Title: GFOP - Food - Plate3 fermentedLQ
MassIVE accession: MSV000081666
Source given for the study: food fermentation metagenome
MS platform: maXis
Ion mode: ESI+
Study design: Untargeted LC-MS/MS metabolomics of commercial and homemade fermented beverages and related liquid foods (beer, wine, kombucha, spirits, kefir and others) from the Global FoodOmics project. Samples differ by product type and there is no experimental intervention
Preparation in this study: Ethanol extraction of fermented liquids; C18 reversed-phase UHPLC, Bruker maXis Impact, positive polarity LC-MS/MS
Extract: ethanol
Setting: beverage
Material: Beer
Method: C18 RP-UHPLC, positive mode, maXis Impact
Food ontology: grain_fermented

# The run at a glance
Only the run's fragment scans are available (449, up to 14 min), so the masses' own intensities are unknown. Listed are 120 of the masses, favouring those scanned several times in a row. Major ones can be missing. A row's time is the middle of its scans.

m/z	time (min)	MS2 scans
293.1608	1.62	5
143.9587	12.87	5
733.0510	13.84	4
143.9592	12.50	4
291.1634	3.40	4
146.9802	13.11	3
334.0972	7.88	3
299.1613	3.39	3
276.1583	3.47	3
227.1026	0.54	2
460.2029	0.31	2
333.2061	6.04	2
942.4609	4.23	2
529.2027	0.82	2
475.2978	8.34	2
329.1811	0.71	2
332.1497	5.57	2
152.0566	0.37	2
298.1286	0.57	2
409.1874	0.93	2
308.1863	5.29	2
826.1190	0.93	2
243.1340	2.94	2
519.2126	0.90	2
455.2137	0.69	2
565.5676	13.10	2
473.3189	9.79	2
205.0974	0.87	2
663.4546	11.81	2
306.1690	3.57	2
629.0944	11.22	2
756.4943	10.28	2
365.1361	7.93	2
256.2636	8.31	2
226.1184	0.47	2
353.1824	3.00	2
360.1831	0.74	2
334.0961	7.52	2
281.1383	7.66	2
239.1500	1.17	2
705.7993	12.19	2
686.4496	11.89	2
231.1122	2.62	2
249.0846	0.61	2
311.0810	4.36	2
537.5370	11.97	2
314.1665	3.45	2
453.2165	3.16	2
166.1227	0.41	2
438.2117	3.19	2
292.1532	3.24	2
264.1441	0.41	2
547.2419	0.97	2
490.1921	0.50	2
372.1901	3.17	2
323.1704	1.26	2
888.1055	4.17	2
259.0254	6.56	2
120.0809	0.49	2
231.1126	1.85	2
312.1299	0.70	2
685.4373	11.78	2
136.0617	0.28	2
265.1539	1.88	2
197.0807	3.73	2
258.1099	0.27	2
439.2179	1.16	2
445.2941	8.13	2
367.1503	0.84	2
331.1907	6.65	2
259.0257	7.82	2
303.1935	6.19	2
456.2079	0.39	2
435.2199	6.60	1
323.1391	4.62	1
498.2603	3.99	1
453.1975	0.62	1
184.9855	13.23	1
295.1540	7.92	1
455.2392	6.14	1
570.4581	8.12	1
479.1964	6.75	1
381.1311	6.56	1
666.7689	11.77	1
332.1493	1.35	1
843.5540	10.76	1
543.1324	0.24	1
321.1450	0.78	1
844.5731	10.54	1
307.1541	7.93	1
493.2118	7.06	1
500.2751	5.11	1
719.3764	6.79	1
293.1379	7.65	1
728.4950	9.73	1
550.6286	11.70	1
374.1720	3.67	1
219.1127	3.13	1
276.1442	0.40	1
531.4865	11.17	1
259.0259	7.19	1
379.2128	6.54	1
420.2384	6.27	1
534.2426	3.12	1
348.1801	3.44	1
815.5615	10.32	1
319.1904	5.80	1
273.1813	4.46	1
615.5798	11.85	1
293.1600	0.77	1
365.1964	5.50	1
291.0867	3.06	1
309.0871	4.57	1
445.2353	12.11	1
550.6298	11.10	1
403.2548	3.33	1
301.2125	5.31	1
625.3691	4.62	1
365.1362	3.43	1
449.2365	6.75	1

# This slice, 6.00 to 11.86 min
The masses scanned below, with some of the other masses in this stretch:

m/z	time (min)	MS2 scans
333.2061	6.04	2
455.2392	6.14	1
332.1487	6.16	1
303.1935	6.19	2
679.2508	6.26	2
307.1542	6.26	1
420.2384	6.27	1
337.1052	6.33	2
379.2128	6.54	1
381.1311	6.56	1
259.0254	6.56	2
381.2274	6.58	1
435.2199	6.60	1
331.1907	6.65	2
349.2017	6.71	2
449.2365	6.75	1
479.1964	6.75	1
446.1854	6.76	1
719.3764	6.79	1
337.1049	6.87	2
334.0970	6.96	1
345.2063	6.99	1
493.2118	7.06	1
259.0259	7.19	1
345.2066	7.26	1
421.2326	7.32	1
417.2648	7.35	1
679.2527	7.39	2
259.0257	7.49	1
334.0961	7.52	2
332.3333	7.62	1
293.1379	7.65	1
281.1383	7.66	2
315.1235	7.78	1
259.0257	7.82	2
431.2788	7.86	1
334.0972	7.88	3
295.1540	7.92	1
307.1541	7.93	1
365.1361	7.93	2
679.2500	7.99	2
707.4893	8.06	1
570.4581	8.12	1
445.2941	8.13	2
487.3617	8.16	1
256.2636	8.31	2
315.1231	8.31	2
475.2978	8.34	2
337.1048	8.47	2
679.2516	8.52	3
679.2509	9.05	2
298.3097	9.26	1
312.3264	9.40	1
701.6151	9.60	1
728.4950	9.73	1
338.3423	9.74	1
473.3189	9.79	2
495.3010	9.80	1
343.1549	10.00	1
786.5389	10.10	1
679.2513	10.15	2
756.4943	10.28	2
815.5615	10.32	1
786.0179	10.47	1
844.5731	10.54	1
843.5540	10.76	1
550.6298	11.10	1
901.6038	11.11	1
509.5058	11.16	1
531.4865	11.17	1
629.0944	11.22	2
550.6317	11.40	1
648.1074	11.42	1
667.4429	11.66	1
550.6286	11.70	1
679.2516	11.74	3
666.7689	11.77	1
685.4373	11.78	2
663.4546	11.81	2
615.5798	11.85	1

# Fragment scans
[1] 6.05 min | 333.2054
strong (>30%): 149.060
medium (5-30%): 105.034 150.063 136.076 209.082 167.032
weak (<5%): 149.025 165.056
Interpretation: Likely formula C20H28O4 ([M+H]+, ion C20H29O4+). A better scan would help confirm this. Estimated probability 0.81.
Peak assignments:
- 105.034 C7H5O+
- 149.060 C9H9O2+
- 209.082 C11H13O4+
Chance of each structure for C20H28O4 [M+H]+:
- Hulupone, CC(C)=CCC1(CC=C(C)C)C(=O)C(O)=C(C(=O)CC(C)C)C1=O: 0.16
- something else: 0.84

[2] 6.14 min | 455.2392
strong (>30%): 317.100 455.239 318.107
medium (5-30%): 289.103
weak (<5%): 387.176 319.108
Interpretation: Ion formula probably C25H36NaO6+. Estimated probability 0.59.
Peak assignments:
- 317.100 C15H18NaO6+
- 318.107 C15H19NaO6+•
- 455.239 precursor

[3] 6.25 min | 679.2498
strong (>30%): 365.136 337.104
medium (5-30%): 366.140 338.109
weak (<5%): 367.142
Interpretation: Ranked ion formulas (unconfirmed): C27H43N4O14S+ 0.20.

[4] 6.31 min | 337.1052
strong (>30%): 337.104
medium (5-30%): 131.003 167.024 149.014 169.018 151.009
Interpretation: Ion formula C18H18NaO5+; adduct and structure open. Another ion of the same compound would help confirm this.

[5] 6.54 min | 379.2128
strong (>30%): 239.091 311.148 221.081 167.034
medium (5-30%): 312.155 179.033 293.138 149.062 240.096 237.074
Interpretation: Ranked ion formulas (unconfirmed): C21H31O6+ 0.14.

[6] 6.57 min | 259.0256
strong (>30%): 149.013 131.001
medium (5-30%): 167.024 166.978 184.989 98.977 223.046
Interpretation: Reads as metal adduct ion. Estimated probability 0.82.

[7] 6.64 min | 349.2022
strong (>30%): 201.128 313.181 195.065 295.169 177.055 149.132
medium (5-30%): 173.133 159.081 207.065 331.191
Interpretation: [M+H]+ of C20H28O5; best candidate, uncertain: Isocohumulone, CC(C)=CCC(=O)C1(O)C(O)=C(C(=O)C(C)C)C(=O)C1CC=C(C)C. Estimated probability 0.55.
Peak assignments:
- 149.132 C11H17+
- 159.081 C11H11O+
- 173.133 C13H17+
- 177.055 C10H9O3+
- 195.065 C10H11O4+
- 201.128 C14H17O+
- 207.065 C11H11O4+
- 295.169 C20H23O2+ (3 H2O lost)
- 313.181 C20H25O3+ (2 H2O lost)
- 331.191 C20H27O4+ (H2O lost)
Chance of each structure for C20H28O5 [M+H]+:
- Isocohumulone, CC(C)=CCC(=O)C1(O)C(O)=C(C(=O)C(C)C)C(=O)C1CC=C(C)C: 0.55
- CC(C)=CCC12CC(C(C)(C)O)C(C(=O)C(C(=O)C(C)C)=C1O)C2=O: 0.08
- something else: 0.37

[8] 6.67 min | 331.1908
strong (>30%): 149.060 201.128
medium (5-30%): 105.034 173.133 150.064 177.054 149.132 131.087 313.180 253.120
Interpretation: Appears at about the same time as scan 7, and the two masses fit one molecule, C20H28O5, as [M+H]+ there and [M+H-H2O]+ here. So this ion is probably C20H27O4+.
Peak assignments:
- 105.034 C7H5O+
- 149.060 C9H9O2+
- 149.132 C11H17+
- 173.133 C13H17+
- 201.128 C14H17O+
- 313.180 C20H25O3+ (H2O lost)

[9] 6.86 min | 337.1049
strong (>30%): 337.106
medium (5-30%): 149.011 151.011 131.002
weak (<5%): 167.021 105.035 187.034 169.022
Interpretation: Ion formula C18H18NaO5+; adduct and structure open. Another ion of the same compound would help confirm this.

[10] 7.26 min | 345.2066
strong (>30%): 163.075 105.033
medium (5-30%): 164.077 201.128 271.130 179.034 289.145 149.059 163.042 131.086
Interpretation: Ion formula probably C21H29O4+. Estimated probability 0.53.
Peak assignments:
- 105.033 C7H5O+
- 131.086 C10H11+
- 163.075 C10H11O2+
- 179.034 C9H7O4+
- 201.128 C14H17O+

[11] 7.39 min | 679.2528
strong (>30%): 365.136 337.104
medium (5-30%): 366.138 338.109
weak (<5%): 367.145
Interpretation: Ranked ion formulas (unconfirmed): C38H40NaO10+ 0.18.

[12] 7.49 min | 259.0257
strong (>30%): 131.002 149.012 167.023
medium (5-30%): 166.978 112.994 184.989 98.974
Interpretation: Reads as metal adduct ion. Estimated probability 0.82.

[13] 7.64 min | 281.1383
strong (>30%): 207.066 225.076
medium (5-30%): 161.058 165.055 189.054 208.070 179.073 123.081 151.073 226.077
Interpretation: Mass differences fit C4H8 to 225.076. Ranked ion formulas (unconfirmed): C15H21O5+ 0.77. If right, neutral C15H20O5, [M+H]+. Under C15H21O5+: assigned product ions: 225.076 C11H13O5+, 207.066 C11H11O4+, 165.055 C9H9O3+, 123.081 C8H11O+.

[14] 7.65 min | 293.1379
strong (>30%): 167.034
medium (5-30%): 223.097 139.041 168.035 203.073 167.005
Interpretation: Ranked ion formulas (unconfirmed): C16H21O5+ 0.19.

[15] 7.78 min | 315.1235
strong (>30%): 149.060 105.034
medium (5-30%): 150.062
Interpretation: [M+H]+ of C18H18O5, probably Diethylene glycol dibenzoate, O=C(OCCOCCOC(=O)c1ccccc1)c1ccccc1. Estimated probability 0.84.
Peak assignments:
- 105.034 C7H5O+ benzoyl
- 149.060 C9H9O2+ (piece *CCOC(=O)c1ccccc1)
Chance of each structure for C18H18O5 [M+H]+:
- Diethylene glycol dibenzoate, O=C(OCCOCCOC(=O)c1ccccc1)c1ccccc1: 0.84
- something else: 0.16

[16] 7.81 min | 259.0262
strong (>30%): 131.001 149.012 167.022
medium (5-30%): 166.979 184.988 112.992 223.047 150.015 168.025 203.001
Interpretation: Reads as metal adduct ion. Estimated probability 0.82.

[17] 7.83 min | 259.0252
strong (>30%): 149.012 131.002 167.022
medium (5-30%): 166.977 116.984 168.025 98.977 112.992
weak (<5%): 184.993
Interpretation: Reads as metal adduct ion. Estimated probability 0.82.

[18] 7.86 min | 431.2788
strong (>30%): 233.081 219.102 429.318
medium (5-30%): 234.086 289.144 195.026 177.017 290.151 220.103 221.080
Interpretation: Likely formula C26H38O5 ([M+H]+, ion C26H39O5+). A better scan would help confirm this. Estimated probability 0.77.
Peak assignments:
- 219.102 C13H15O3+
- 221.080 C12H13O4+
- 233.081 C13H13O4+
- 289.144 C17H21O4+
Chance of each structure for C26H38O5 [M+H]+:
- Lupulone C, CC(C)=CCC1(CC=C(C)C)C(=O)C(C(=O)CC(C)C)=C2OC(C(C)(C)O)CC2=C1O: 0.22
- CCC(C)C(=O)C1=C(O)C(CC=C(C)C)=C2OC(C(C)(C)O)CC2(CC=C(C)C)C1=O (in silico): 0.05
- CCC(C)C(=O)C1=C2OC(C(C)(C)O)CC2=C(O)C(CC=C(C)C)(CC=C(C)C)C1=O: 0.04
- something else: 0.69

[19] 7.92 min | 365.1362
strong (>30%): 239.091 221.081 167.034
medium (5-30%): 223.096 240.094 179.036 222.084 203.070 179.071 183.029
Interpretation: Likely Di(propylene glycol) dibenzoate, CC(COCC(C)OC(=O)c1ccccc1)OC(=O)c1ccccc1 or a close isomer (C20H22O5, [M+Na]+). Another ion of the same compound would help confirm this. Estimated probability 0.73.
Peak assignments:
- 167.034 C8H7O4+
- 179.071 C10H11O3+
- 183.029 C8H7O5+
- 203.070 C12H11O3+
- 221.081 C12H13O4+
- 223.096 C12H15O4+
- 239.091 C12H15O5+

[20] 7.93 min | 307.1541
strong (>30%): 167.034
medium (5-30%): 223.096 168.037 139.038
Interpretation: Ion formula probably C17H23O5+. Estimated probability 0.51.
Peak assignments:
- 167.034 C8H7O4+
- 223.096 C12H15O4+ (C5H8O lost)

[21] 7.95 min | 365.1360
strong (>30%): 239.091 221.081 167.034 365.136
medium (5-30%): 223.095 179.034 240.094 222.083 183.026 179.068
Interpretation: Tentatively Di(propylene glycol) dibenzoate, CC(COCC(C)OC(=O)c1ccccc1)OC(=O)c1ccccc1 or a related isomer (C20H22O5, [M+Na]+). Another ion of the same compound would help confirm this. Estimated probability 0.70.
Peak assignments:
- 167.034 C8H7O4+
- 179.034 C9H7O4+
- 179.068 C8H12NaO3+
- 183.026 C6H8NaO5+
- 221.081 C12H13O4+
- 223.095 C10H16NaO4+
- 239.091 C12H15O5+
- 365.136 precursor

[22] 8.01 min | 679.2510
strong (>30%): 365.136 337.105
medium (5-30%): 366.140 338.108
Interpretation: Ranked ion formulas (unconfirmed): C27H43N4O14S+ 0.11.

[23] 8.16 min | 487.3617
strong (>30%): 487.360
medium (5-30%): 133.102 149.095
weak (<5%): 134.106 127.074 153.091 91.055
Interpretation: Likely formula C25H52O7 ([M+Na]+, ion C25H52NaO7+). Another ion of the same compound would help confirm this. Estimated probability 0.71.
Peak assignments:
- 133.102 C10H13+
- 149.095 C10H13O+
- 153.091 C9H13O2+
- 487.360 precursor

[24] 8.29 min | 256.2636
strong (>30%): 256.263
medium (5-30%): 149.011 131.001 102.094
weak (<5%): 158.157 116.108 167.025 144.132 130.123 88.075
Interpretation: Ion formula probably C16H34NO+. The call may need more than this one scan.

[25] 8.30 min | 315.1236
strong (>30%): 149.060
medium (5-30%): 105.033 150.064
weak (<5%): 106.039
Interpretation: [M+H]+ of C18H18O5, probably Diethylene glycol dibenzoate, O=C(OCCOCCOC(=O)c1ccccc1)c1ccccc1. Estimated probability 0.84.
Peak assignments:
- 105.033 C7H5O+ benzoyl
- 149.060 C9H9O2+ (piece *CCOC(=O)c1ccccc1)
Chance of each structure for C18H18O5 [M+H]+:
- Diethylene glycol dibenzoate, O=C(OCCOCCOC(=O)c1ccccc1)c1ccccc1: 0.84
- something else: 0.16

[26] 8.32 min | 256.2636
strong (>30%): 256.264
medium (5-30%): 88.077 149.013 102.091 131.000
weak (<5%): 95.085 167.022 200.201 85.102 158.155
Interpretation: Likely formula C16H33NO ([M+H]+, ion C16H34NO+).

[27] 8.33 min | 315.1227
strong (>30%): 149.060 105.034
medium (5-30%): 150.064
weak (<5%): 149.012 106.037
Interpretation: [M+H]+ of C18H18O5, probably Diethylene glycol dibenzoate, O=C(OCCOCCOC(=O)c1ccccc1)c1ccccc1. Estimated probability 0.84.
Peak assignments:
- 105.034 C7H5O+ benzoyl
- 149.060 C9H9O2+ (piece *CCOC(=O)c1ccccc1)
Chance of each structure for C18H18O5 [M+H]+:
- Diethylene glycol dibenzoate, O=C(OCCOCCOC(=O)c1ccccc1)c1ccccc1: 0.84
- something else: 0.16

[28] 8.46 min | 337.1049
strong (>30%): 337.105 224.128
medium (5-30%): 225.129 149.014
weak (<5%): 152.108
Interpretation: Ion formula C18H18NaO5+; adduct and structure open. Another ion of the same compound would help confirm this.

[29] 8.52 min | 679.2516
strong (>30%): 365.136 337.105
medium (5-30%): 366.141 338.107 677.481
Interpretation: Ranked ion formulas (unconfirmed): C38H40NaO10+ 0.31.

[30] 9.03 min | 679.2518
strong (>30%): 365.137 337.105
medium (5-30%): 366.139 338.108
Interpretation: Ranked ion formulas (unconfirmed): C38H40NaO10+ 0.42.

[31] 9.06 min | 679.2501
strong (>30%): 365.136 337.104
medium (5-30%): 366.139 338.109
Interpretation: Ranked ion formulas (unconfirmed): C27H43N4O14S+ 0.52. If right, neutral C27H42N4O14S, [M+H]+.

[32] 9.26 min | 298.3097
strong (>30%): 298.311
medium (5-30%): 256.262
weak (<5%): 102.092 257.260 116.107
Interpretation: Ion formula C19H40NO+; adduct and structure open. A better scan would help confirm this.

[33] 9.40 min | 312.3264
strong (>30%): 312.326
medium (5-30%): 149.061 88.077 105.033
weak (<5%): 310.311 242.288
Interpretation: Ion formula C20H42NO+; adduct and structure open. A better scan would help confirm this.

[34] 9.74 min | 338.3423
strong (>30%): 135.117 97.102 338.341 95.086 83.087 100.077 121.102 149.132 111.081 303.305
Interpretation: Likely formula C22H43NO ([M+H]+, ion C22H44NO+). Estimated probability 0.96. Class: Fatty Acyls.
Peak assignments:
- 95.086 C7H11+
- 97.102 C7H13+
- 111.081 C7H11O+
- 121.102 C9H13+
- 135.117 C10H15+
- 149.132 C11H17+
- 303.305 C22H39+ (H2O + NH3 lost)
- 338.341 precursor

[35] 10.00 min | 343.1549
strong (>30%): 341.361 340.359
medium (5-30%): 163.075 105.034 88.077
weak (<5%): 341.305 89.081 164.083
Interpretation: Ion formula C20H23O5+; adduct and structure open. Some main peaks are unassigned, so the spectrum may be mixed.

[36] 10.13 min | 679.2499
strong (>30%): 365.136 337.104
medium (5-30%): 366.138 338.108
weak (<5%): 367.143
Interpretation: Ranked ion formulas (unconfirmed): C27H43N4O14S+ 0.13.

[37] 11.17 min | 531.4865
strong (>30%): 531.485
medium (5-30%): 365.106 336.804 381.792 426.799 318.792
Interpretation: Ion formula C32H64N2NaO2+; adduct and structure open. Another ion of the same compound would help confirm this.

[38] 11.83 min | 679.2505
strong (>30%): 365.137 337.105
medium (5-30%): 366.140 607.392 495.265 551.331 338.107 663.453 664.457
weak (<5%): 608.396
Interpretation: Ranked ion formulas (unconfirmed): C36H43N2O7S2+ 0.10.

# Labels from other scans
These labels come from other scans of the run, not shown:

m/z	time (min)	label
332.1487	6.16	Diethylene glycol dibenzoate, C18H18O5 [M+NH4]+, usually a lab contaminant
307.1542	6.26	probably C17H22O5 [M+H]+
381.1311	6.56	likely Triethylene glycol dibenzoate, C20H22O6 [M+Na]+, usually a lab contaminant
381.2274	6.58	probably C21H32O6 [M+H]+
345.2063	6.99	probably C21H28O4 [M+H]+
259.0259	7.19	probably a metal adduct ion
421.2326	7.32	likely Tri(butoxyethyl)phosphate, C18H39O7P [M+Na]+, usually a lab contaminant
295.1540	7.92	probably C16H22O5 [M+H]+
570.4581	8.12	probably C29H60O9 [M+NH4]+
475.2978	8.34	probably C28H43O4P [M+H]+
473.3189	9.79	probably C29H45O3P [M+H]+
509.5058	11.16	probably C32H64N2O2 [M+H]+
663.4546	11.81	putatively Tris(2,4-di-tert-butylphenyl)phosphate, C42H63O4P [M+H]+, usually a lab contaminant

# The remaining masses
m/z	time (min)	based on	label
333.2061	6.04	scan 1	probably C20H28O4 [M+H]+
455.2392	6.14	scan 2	tentatively C25H36NaO6+
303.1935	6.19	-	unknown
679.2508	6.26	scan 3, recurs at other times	unknown (perhaps background, or a peak's tail)
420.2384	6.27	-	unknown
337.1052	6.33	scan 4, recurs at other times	probably C18H18NaO5+ (perhaps background, or a peak's tail)
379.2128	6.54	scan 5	unknown
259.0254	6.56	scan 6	probably a metal adduct ion
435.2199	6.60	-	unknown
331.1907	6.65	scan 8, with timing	probably [M+H-H2O]+ of the molecule that gives 349.2017 (tentatively Isocohumulone)
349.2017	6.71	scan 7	tentatively Isocohumulone, C20H28O5 [M+H]+
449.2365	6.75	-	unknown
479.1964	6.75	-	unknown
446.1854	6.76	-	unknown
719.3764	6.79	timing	probably [2M+Na]+ of the molecule that gives 349.2017 (tentatively Isocohumulone)
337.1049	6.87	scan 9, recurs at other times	probably C18H18NaO5+ (perhaps background, or a peak's tail)
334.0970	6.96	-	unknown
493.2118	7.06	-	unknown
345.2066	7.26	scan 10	tentatively C21H29O4+
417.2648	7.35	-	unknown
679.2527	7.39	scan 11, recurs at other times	unknown (perhaps background, or a peak's tail)
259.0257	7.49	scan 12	probably a metal adduct ion
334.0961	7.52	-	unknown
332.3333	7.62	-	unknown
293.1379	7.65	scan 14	unknown
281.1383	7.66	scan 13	unknown
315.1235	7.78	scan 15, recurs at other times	likely Diethylene glycol dibenzoate, C18H18O5 [M+H]+, usually a lab contaminant (perhaps background, or a peak's tail)
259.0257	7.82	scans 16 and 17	probably a metal adduct ion
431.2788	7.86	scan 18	probably C26H38O5 [M+H]+
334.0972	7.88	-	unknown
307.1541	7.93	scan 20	tentatively C17H23O5+
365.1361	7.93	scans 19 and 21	likely Di(propylene glycol) dibenzoate or an isomer, C20H22O5 [M+Na]+, usually a lab contaminant
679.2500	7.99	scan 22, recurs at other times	unknown (perhaps background, or a peak's tail)
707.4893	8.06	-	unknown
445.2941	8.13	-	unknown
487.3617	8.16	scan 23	probably C25H52O7 [M+Na]+
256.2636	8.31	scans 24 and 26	probably C16H33NO [M+H]+
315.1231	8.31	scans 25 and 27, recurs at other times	likely Diethylene glycol dibenzoate, C18H18O5 [M+H]+, usually a lab contaminant (perhaps background, or a peak's tail)
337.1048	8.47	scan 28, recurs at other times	probably C18H18NaO5+ (perhaps background, or a peak's tail)
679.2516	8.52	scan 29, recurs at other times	unknown (perhaps background, or a peak's tail)
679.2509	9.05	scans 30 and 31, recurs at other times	unknown (perhaps background, or a peak's tail)
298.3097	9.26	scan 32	probably C19H40NO+
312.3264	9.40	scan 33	probably C20H42NO+
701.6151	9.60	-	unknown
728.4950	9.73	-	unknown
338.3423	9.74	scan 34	probably C22H43NO [M+H]+
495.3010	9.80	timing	probably [M+Na]+ of the molecule that gives 473.3189 (C29H45O3P)
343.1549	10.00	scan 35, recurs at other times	probably C20H23O5+ (the spectrum may be mixed) (perhaps background, or a peak's tail)
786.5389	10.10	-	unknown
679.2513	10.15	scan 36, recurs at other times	unknown (perhaps background, or a peak's tail)
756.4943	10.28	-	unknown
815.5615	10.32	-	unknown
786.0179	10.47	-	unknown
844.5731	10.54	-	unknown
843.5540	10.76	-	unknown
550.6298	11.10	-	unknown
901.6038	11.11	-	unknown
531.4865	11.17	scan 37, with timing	probably [M+Na]+ of the molecule that gives 509.5058 (C32H64N2O2)
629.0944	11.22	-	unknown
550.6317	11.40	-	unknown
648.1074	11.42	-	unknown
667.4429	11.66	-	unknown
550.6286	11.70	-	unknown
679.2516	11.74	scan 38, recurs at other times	unknown (perhaps background, or a peak's tail)
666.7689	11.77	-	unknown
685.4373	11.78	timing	probably [M+Na]+ of the molecule that gives 663.4546 (putatively Tris(2,4-di-tert-butylphenyl)phosphate), usually a lab contaminant
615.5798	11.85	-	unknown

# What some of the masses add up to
- At 6.71 min, 3 masses probably come from one molecule, tentatively Isocohumulone (C20H28O5): 349.2017 [M+H]+, 331.1907 [M+H-H2O]+ and 719.3764 [2M+Na]+.
- At 9.79 min, 2 masses probably come from one molecule, C29H45O3P: 473.3189 [M+H]+ and 495.3010 [M+Na]+.
- At 11.16 min, 2 masses probably come from one molecule, C32H64N2O2: 509.5058 [M+H]+ and 531.4865 [M+Na]+.
- At 11.81 min, 2 masses probably come from one molecule, putatively Tris(2,4-di-tert-butylphenyl)phosphate (C42H63O4P), usually a lab contaminant: 663.4546 [M+H]+ and 685.4373 [M+Na]+.